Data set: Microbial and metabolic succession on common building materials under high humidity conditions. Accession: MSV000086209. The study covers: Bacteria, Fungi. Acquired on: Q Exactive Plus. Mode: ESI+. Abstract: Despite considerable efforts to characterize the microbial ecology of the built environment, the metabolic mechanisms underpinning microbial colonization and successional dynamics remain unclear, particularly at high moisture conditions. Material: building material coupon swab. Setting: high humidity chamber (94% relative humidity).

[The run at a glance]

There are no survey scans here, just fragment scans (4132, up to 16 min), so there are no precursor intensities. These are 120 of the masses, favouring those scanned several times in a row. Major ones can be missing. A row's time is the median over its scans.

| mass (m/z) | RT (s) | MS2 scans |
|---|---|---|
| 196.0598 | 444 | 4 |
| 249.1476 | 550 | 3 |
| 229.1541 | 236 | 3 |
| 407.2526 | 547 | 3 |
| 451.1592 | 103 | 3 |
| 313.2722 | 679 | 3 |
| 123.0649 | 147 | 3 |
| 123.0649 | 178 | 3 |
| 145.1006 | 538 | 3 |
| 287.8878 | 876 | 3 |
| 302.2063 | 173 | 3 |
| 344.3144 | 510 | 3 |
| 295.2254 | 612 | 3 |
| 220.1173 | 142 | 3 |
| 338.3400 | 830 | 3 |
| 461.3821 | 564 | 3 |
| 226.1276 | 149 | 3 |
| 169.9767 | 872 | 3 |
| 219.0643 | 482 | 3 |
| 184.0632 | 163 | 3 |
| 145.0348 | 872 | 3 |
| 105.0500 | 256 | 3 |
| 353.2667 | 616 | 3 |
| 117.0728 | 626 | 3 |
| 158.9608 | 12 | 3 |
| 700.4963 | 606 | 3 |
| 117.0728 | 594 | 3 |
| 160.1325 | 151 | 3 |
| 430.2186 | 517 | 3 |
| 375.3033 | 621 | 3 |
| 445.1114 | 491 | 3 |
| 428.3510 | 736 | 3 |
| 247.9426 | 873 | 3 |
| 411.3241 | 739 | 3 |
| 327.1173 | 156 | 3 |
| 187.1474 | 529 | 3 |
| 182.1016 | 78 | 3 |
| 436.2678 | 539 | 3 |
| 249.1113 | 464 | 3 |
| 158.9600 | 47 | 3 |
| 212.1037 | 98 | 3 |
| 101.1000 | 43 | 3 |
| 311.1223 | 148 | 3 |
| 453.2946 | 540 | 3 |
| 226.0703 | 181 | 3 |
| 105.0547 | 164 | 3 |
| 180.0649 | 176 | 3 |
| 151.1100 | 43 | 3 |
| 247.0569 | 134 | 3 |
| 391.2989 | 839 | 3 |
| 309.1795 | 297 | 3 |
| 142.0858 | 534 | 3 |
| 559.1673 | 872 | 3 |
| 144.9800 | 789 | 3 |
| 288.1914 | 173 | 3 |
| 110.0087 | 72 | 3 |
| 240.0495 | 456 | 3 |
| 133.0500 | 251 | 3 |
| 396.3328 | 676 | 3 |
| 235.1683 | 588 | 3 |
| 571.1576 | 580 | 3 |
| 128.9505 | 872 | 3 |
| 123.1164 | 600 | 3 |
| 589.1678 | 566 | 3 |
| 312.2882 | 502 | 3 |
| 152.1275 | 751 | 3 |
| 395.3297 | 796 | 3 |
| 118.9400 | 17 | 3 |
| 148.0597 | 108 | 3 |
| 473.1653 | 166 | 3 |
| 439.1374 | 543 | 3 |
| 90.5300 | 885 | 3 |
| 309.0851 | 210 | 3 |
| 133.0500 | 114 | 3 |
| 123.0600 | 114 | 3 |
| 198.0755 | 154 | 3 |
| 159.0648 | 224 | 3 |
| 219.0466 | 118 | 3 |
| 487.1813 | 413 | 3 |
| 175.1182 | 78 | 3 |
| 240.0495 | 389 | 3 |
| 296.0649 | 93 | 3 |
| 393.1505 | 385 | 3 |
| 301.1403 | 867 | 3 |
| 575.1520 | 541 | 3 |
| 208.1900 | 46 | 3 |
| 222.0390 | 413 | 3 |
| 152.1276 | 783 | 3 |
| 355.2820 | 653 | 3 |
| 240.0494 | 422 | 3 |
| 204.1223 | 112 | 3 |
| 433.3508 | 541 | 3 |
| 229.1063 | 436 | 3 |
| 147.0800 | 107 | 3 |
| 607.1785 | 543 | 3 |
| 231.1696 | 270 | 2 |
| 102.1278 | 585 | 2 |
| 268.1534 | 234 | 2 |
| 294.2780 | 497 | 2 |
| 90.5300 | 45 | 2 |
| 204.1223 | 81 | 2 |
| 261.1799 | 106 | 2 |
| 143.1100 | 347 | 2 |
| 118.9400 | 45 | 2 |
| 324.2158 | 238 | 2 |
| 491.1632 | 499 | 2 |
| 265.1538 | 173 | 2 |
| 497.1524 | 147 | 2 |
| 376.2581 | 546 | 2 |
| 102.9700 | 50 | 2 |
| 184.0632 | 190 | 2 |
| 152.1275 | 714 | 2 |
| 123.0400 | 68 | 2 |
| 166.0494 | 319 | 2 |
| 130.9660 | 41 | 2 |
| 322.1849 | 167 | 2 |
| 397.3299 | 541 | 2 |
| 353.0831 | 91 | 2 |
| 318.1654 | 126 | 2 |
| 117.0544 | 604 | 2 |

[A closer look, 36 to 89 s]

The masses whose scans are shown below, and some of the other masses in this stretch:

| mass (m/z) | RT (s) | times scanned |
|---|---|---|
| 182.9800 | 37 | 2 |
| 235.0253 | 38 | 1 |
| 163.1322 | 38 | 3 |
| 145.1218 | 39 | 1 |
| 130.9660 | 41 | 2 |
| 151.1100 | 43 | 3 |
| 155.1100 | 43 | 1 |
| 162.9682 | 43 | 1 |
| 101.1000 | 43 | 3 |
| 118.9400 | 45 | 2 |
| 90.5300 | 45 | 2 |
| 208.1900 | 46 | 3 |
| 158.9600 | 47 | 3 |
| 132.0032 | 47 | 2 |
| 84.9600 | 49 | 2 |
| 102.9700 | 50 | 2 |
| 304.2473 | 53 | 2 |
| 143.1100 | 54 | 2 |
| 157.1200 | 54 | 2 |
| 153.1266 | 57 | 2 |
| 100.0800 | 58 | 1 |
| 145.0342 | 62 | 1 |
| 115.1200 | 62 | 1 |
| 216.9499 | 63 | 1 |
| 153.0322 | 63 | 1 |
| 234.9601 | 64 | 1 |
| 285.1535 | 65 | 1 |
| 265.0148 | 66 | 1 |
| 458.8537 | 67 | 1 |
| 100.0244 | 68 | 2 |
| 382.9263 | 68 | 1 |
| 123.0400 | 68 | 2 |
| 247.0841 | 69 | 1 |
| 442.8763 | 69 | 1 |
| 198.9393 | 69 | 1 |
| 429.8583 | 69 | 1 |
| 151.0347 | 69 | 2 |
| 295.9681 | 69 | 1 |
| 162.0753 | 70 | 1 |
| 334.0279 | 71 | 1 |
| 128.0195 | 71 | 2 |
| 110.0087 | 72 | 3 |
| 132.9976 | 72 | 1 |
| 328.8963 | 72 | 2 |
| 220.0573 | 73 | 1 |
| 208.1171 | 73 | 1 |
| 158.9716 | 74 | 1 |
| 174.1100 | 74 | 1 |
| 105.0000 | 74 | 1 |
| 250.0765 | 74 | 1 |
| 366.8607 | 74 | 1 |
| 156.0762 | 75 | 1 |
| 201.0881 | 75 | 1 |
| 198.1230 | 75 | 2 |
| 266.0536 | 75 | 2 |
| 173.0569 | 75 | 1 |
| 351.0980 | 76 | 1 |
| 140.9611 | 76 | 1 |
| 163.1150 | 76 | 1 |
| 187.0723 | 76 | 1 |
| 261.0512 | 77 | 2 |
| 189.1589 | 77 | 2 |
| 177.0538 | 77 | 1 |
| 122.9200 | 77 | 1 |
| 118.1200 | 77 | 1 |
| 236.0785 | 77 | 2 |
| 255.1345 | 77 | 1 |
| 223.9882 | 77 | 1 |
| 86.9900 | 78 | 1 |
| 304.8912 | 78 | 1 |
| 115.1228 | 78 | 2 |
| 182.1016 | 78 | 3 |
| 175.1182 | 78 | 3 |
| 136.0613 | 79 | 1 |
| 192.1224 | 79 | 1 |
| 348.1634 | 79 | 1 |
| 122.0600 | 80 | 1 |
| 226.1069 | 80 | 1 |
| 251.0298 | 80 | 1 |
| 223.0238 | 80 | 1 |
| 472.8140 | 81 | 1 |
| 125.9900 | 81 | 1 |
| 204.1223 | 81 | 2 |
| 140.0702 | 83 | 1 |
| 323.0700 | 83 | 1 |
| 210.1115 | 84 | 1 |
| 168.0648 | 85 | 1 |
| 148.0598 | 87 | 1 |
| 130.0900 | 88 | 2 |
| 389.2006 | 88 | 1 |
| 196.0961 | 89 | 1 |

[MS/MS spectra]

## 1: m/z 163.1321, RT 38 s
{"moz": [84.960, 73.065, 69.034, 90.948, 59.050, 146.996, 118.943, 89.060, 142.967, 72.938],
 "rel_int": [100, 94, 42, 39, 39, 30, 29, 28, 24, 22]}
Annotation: Ion C8H19O3+, likely [M+H]+ of C8H18O3; structure open. Some main peaks are unassigned, so the spectrum may be mixed.

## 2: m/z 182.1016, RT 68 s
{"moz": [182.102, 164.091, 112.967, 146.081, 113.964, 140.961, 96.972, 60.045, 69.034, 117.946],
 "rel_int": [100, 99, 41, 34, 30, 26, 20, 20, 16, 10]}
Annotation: Ion C6H16NO5+, likely [M+H]+ of C6H15NO5; structure open. (p = 0.96).
Possible structures for C6H15NO5 [M+H]+ (probability): Glucamine, NCC(O)C(O)C(O)C(O)CO: 34%; 2-amino-2-deoxy-mannitol, NC(CO)C(O)C(O)C(O)CO: 18%; not listed: 48%
Peaks: m/z 182.102 C6H16NO5+ precursor; m/z 164.091 C6H14NO4+; m/z 146.081 C6H12NO3+; m/z 69.034 C4H5O+; m/z 60.045 C2H6NO+

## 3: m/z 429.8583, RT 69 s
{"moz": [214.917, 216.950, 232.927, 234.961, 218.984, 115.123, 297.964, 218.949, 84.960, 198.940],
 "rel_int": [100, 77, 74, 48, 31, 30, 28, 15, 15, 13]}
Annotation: Reads as inorganic or metal-containing ion. (p = 0.65)

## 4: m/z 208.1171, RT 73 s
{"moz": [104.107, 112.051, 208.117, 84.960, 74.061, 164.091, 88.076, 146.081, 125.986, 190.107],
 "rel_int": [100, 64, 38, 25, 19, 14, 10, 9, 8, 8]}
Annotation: Composition C8H18NO5+; not identified further. (p = 0.95).
Peaks: m/z 208.117 C8H18NO5+ precursor; m/z 190.107 C8H16NO4+; m/z 164.091 C6H14NO4+; m/z 146.081 C6H12NO3+; m/z 104.107 C5H14NO+; m/z 88.076 C4H10NO+; m/z 74.061 C3H8NO+

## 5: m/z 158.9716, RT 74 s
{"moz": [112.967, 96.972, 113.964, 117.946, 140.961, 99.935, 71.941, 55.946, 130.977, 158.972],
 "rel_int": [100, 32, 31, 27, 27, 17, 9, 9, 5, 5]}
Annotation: Reads as inorganic or metal-containing ion. (p = 0.80)

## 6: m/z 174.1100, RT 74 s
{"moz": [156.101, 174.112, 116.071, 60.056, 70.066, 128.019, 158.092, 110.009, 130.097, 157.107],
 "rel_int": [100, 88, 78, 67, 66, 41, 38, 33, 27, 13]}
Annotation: Ion C8H16NO3+, likely [M+H]+ of C8H15NO3; structure open. (p = 0.86).
Possible structures for C8H15NO3 [M+H]+ (probability): swainsonine, OC1CN2CCCC(O)C2C1O: 21%; 1,2,3,5,6,7,8,8a-octahydroindolizine-1,7,8-triol, OC1CCN2CCC(O)C2C1O: 4%; not listed: 75%
Peaks: m/z 174.112 C8H16NO3+ precursor; m/z 156.101 C8H14NO2+; m/z 116.071 C5H10NO2+; m/z 70.066 C4H8N+

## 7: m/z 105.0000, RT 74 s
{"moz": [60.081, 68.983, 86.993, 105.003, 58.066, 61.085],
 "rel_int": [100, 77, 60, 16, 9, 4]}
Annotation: No confident formula. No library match.

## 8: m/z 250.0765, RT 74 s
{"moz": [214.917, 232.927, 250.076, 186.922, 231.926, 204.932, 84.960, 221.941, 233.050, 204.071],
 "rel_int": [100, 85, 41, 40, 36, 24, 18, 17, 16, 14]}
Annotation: Mass differences fit NH3 to 233.050, CH2O2 to 204.071. No confident formula. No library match.

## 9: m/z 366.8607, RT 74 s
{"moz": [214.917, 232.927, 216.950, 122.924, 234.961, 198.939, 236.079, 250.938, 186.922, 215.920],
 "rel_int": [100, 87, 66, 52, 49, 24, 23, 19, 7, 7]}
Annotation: Reads as inorganic or metal-containing ion. (p = 0.80)

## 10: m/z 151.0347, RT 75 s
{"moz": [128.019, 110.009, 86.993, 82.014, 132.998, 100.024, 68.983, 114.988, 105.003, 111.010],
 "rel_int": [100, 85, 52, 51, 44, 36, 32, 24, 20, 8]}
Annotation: Likely magnesium adduct ion: MgC5H7N2O2+. This scan alone may not settle the call. (p = 0.73)

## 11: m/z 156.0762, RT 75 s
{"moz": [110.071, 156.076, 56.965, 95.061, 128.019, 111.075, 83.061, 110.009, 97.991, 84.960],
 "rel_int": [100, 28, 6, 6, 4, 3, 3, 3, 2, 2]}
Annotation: Likely histidine, NC(Cc1c[nH]cn1)C(=O)O (C6H9N3O2, [M+H]+). (p = 0.89). Class: Carboxylic acids and derivatives.
Possible structures for C6H9N3O2 [M+H]+ (probability): histidine, NC(Cc1c[nH]cn1)C(=O)O: 89%; not listed: 11%
Peaks: m/z 156.076 C6H10N3O2+ precursor; m/z 110.071 C5H8N3+ histidine immonium; m/z 95.061 C5H7N2+

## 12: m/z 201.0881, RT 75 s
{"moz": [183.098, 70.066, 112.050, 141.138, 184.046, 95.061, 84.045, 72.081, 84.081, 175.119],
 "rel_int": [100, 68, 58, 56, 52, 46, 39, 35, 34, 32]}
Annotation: Small ions: 95.061 C5H7N2+, 84.081 C5H10N+, 84.045 C4H6NO+, 72.081 C4H10N+, 70.066 C4H8N+. Often a marker: 84.081 (lysine or pipecolate immonium), 84.045 (glutamate or glutamine fragment), 70.066 (proline immonium); isomers are possible. No confident formula. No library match.

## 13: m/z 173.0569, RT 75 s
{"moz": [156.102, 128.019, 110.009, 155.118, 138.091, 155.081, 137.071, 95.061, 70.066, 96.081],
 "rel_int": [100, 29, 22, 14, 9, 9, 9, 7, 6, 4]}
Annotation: Small ions: 95.061 C5H7N2+, 70.066 C4H8N+. No confident formula. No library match.

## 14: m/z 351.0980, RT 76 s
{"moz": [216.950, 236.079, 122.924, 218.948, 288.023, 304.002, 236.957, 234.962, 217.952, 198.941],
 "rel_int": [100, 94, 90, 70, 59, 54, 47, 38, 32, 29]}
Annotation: Tentative composition C19H20KO4+. Another ion of the same compound would help confirm this. Some main peaks are unassigned, so the spectrum may be mixed.

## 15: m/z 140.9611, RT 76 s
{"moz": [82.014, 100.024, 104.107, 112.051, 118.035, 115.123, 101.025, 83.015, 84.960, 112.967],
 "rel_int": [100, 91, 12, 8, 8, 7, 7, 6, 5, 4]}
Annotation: No confident formula. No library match.

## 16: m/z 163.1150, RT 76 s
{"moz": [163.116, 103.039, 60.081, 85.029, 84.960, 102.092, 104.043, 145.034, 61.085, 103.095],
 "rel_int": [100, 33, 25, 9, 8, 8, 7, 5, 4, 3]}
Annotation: Composition C7H16NO3+; not identified further. (p = 0.98) Class: Organonitrogen compounds. The selected precursor is its M+1 isotope peak.

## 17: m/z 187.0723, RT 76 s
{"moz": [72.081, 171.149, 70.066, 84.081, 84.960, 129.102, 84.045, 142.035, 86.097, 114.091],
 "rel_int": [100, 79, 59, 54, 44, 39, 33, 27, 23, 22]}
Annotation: Small ions: 84.081 C5H10N+, 84.045 C4H6NO+, 72.081 C4H10N+, 70.066 C4H8N+. Often a marker: 84.081 (lysine or pipecolate immonium), 84.045 (glutamate or glutamine fragment), 70.066 (proline immonium); isomers are possible. No confident formula. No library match.

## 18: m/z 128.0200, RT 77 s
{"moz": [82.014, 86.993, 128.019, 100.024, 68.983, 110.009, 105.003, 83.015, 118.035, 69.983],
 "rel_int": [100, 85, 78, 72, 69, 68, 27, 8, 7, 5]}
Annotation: Likely magnesium adduct ion: MgC3H6NO3+. (p = 0.56)

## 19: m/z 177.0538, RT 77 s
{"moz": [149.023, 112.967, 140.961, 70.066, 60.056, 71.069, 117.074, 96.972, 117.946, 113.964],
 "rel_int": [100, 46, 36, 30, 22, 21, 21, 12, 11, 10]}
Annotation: Mass differences fit C2H4 to 149.023. Small ions: 70.066 C4H8N+. Often a marker: 70.066 (proline immonium); isomers are possible. No confident formula. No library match.

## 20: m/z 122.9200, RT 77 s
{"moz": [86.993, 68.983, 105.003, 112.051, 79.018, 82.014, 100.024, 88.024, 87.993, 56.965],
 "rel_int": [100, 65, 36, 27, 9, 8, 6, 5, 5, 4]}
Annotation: No confident formula. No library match.

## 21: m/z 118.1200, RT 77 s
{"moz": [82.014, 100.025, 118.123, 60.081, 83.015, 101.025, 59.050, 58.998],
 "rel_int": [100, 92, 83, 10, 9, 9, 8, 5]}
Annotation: Tentative composition C6H16NO+. Some main peaks are unassigned, so the spectrum may be mixed.

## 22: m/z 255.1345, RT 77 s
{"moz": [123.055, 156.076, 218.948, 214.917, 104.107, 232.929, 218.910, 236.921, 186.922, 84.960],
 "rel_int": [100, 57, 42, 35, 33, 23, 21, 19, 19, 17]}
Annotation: Small ions: 123.055 C6H7N2O+, 104.107 C5H14NO+. Often a marker: 104.107 (choline); isomers are possible. No confident formula. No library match.

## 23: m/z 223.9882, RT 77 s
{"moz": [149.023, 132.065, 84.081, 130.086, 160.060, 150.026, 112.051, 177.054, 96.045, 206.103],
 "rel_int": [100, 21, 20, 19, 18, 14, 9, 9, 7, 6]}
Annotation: No confident formula. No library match.

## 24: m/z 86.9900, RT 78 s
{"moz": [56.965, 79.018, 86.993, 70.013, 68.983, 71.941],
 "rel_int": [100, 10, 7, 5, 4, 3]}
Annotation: Reads as inorganic or metal-containing ion. (p = 0.80)

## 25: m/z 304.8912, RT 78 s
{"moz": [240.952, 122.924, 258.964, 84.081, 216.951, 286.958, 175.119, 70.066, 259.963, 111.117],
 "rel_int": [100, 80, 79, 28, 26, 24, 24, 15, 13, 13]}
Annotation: Reads as inorganic or metal-containing ion. (p = 0.80)

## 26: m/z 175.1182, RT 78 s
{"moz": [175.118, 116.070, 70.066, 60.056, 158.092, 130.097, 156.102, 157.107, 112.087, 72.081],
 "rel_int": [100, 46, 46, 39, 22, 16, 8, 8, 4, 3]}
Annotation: Level 2: Arginine | C6H14N4O2 | [M+H]+ | N=C(N)NCCCC(N)C(=O)O Stereochemistry is not determined. Compound class: Organic acids and derivatives > Carboxylic acids and derivatives.
Peaks: m/z 175.118 C6H15N4O2+ precursor; m/z 158.092 C6H12N3O2+; m/z 130.097 C5H12N3O+; m/z 116.070 C5H10NO2+; m/z 112.087 C5H10N3+; m/z 72.081 C4H10N+; m/z 70.066 C4H8N+

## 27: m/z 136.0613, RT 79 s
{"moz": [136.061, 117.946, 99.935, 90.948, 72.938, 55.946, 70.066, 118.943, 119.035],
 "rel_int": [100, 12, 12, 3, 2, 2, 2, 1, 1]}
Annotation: Composition C5H6N5+; not identified further.

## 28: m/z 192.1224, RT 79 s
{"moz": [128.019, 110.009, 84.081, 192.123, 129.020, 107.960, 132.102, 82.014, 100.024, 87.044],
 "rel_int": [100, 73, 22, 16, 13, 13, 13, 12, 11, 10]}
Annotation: Tentative composition C8H18NO4+. Some main peaks are unassigned, so the spectrum may be mixed.

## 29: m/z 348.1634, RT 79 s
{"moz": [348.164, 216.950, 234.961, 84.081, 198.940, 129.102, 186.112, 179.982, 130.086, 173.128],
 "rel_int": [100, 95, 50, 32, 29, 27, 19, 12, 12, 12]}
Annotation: Mass differences fit C6H10O5 to 186.112. Small ions: 129.102 C6H13N2O+, 84.081 C5H10N+. Often a marker: 84.081 (lysine or pipecolate immonium); isomers are possible. No confident formula. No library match.

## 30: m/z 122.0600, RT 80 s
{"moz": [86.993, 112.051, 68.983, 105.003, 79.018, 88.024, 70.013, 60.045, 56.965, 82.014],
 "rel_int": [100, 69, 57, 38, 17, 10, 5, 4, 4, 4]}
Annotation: Small ions: 79.018 C5H3O+. No confident formula. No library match.

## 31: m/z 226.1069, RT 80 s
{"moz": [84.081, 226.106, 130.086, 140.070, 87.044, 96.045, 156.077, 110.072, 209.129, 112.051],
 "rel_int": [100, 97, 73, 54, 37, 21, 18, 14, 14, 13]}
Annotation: Tentative composition C11H16NO4+. (p = 0.67).
Peaks: m/z 226.106 C11H16NO4+ precursor; m/z 140.070 C7H10NO2+; m/z 130.086 C6H12NO2+; m/z 96.045 C5H6NO+; m/z 87.044 C4H7O2+; m/z 84.081 C5H10N+

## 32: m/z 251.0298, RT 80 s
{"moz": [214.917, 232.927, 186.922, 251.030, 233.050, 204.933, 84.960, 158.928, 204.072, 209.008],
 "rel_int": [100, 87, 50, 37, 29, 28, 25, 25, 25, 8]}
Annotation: Reads as inorganic or metal-containing ion. (p = 0.80)

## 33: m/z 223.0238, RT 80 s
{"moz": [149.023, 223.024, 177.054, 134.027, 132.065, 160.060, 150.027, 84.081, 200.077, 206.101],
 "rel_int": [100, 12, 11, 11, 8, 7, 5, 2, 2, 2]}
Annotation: Formula candidates: C10H7O6+, score 0.16. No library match.

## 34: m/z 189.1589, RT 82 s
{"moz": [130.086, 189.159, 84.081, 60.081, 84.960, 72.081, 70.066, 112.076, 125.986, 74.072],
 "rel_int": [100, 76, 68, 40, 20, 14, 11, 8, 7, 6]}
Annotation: C9H20N2O2, [M+H]+: Nepsilon,nepsilon,nepsilon-trimethyllysine or an isomer (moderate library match). C[N+](C)(C)CCCCC(N)C(=O)[O-]. Belongs to Organic acids and derivatives > Carboxylic acids and derivatives.
Peaks: m/z 189.159 C9H21N2O2+ precursor; m/z 130.086 C6H12NO2+; m/z 84.081 C5H10N+; m/z 60.081 C3H10N+

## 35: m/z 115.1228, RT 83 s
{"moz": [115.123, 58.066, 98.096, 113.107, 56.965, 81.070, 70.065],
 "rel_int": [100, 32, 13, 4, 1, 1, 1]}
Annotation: Composition C6H15N2+; not identified further. (p = 1.00).
Peaks: m/z 115.123 C6H15N2+ precursor; m/z 98.096 C6H12N+; m/z 58.066 C3H8N+

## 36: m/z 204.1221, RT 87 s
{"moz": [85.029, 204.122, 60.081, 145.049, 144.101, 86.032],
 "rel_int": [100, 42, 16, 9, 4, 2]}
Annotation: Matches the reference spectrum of Acetylcarnitine. Formula C9H18NO4, ion [M]+, structure CC(=O)OC(CC(=O)O)C[N+](C)(C)C. Stereochemistry is not determined. Class: Fatty Acyls.
Peaks: m/z 204.122 C9H18NO4+ precursor; m/z 145.049 C6H9O4+; m/z 144.101 C7H14NO2+; m/z 85.029 C4H5O2+ acylcarnitine marker; m/z 60.081 C3H10N+ protonated trimethylamine

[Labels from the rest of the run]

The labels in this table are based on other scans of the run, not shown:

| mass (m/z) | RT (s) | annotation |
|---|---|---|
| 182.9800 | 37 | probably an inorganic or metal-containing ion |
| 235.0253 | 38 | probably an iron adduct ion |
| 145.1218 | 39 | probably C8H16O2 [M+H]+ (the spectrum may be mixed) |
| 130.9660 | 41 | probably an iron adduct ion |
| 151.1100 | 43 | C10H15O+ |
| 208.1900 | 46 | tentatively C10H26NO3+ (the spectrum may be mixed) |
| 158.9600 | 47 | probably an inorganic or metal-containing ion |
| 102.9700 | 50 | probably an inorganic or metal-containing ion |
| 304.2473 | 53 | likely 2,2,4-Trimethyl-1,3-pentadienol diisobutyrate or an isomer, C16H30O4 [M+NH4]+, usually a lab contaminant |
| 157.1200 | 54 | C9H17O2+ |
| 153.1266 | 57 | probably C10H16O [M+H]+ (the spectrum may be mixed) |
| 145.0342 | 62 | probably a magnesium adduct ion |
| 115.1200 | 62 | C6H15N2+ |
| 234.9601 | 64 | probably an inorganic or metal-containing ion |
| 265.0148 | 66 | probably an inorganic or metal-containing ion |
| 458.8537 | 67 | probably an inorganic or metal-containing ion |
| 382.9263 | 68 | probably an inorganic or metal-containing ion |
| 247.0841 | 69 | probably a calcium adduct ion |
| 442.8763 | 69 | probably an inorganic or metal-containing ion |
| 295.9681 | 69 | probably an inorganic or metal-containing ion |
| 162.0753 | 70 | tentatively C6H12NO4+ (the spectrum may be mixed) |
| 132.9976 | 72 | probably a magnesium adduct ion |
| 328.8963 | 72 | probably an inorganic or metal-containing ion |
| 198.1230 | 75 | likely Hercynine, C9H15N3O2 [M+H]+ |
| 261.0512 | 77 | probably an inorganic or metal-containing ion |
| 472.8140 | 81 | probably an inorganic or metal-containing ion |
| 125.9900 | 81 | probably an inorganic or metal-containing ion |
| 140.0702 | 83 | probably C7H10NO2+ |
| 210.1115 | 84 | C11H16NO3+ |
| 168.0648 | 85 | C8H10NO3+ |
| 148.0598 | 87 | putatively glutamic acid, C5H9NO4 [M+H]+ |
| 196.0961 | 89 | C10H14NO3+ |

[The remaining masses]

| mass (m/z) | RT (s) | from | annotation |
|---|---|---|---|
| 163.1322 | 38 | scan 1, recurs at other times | probably C8H18O3 [M+H]+ (the spectrum may be mixed) (perhaps background, or a peak's tail) |
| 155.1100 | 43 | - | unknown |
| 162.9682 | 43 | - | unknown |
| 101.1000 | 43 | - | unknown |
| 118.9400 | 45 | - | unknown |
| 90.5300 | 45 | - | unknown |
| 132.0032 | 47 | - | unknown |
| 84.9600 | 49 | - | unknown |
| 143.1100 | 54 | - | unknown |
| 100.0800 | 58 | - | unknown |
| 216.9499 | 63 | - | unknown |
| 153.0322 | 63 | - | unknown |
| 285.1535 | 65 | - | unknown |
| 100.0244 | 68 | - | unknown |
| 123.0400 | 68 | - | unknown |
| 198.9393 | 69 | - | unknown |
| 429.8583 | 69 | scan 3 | probably an inorganic or metal-containing ion |
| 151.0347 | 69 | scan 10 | probably a magnesium adduct ion |
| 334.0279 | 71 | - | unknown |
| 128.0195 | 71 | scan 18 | probably a magnesium adduct ion |
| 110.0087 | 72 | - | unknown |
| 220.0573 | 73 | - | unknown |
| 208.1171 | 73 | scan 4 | C8H18NO5+ |
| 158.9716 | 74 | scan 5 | probably an inorganic or metal-containing ion |
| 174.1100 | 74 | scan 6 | probably C8H15NO3 [M+H]+ |
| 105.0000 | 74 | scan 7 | unknown |
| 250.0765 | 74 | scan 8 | unknown |
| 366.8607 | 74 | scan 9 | probably an inorganic or metal-containing ion |
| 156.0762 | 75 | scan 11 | likely histidine, C6H9N3O2 [M+H]+ |
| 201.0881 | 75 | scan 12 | unknown |
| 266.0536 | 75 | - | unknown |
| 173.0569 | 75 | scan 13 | unknown |
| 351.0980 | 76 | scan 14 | tentatively C19H20KO4+ (the spectrum may be mixed) |
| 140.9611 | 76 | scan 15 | unknown |
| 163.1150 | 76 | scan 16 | perhaps an isotope peak of C7H16NO3+ |
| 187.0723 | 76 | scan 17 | unknown |
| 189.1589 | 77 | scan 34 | tentatively Nepsilon,nepsilon,nepsilon-trimethyllysine or an isomer, C9H20N2O2 [M+H]+ |
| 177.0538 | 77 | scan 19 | unknown |
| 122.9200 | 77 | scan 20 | unknown |
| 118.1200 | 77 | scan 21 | tentatively C6H16NO+ (the spectrum may be mixed) |
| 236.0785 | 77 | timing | probably [M+K]+ of the molecule that gives 198.1230 (likely Hercynine) |
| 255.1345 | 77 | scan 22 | unknown |
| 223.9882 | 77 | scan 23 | unknown |
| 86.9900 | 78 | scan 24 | probably an inorganic or metal-containing ion |
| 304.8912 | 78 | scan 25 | probably an inorganic or metal-containing ion |
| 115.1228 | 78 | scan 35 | C6H15N2+ |
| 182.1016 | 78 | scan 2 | probably C6H15NO5 [M+H]+ |
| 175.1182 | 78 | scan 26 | putatively Arginine, C6H14N4O2 [M+H]+ |
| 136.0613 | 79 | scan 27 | probably C5H6N5+ |
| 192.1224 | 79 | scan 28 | tentatively C8H18NO4+ (the spectrum may be mixed) |
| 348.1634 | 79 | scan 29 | unknown |
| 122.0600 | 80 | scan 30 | unknown |
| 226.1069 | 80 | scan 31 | tentatively C11H16NO4+ |
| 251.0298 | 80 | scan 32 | probably an inorganic or metal-containing ion |
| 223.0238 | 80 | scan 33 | unknown |
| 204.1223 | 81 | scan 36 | putatively Acetylcarnitine, C9H18NO4 [M]+ |
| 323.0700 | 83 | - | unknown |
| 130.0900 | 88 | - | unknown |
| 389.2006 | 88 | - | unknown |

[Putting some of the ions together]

- At 75 s, 2 masses probably come from one molecule, likely Hercynine (C9H15N3O2): 198.1230 [M+H]+ and 236.0785 [M+K]+.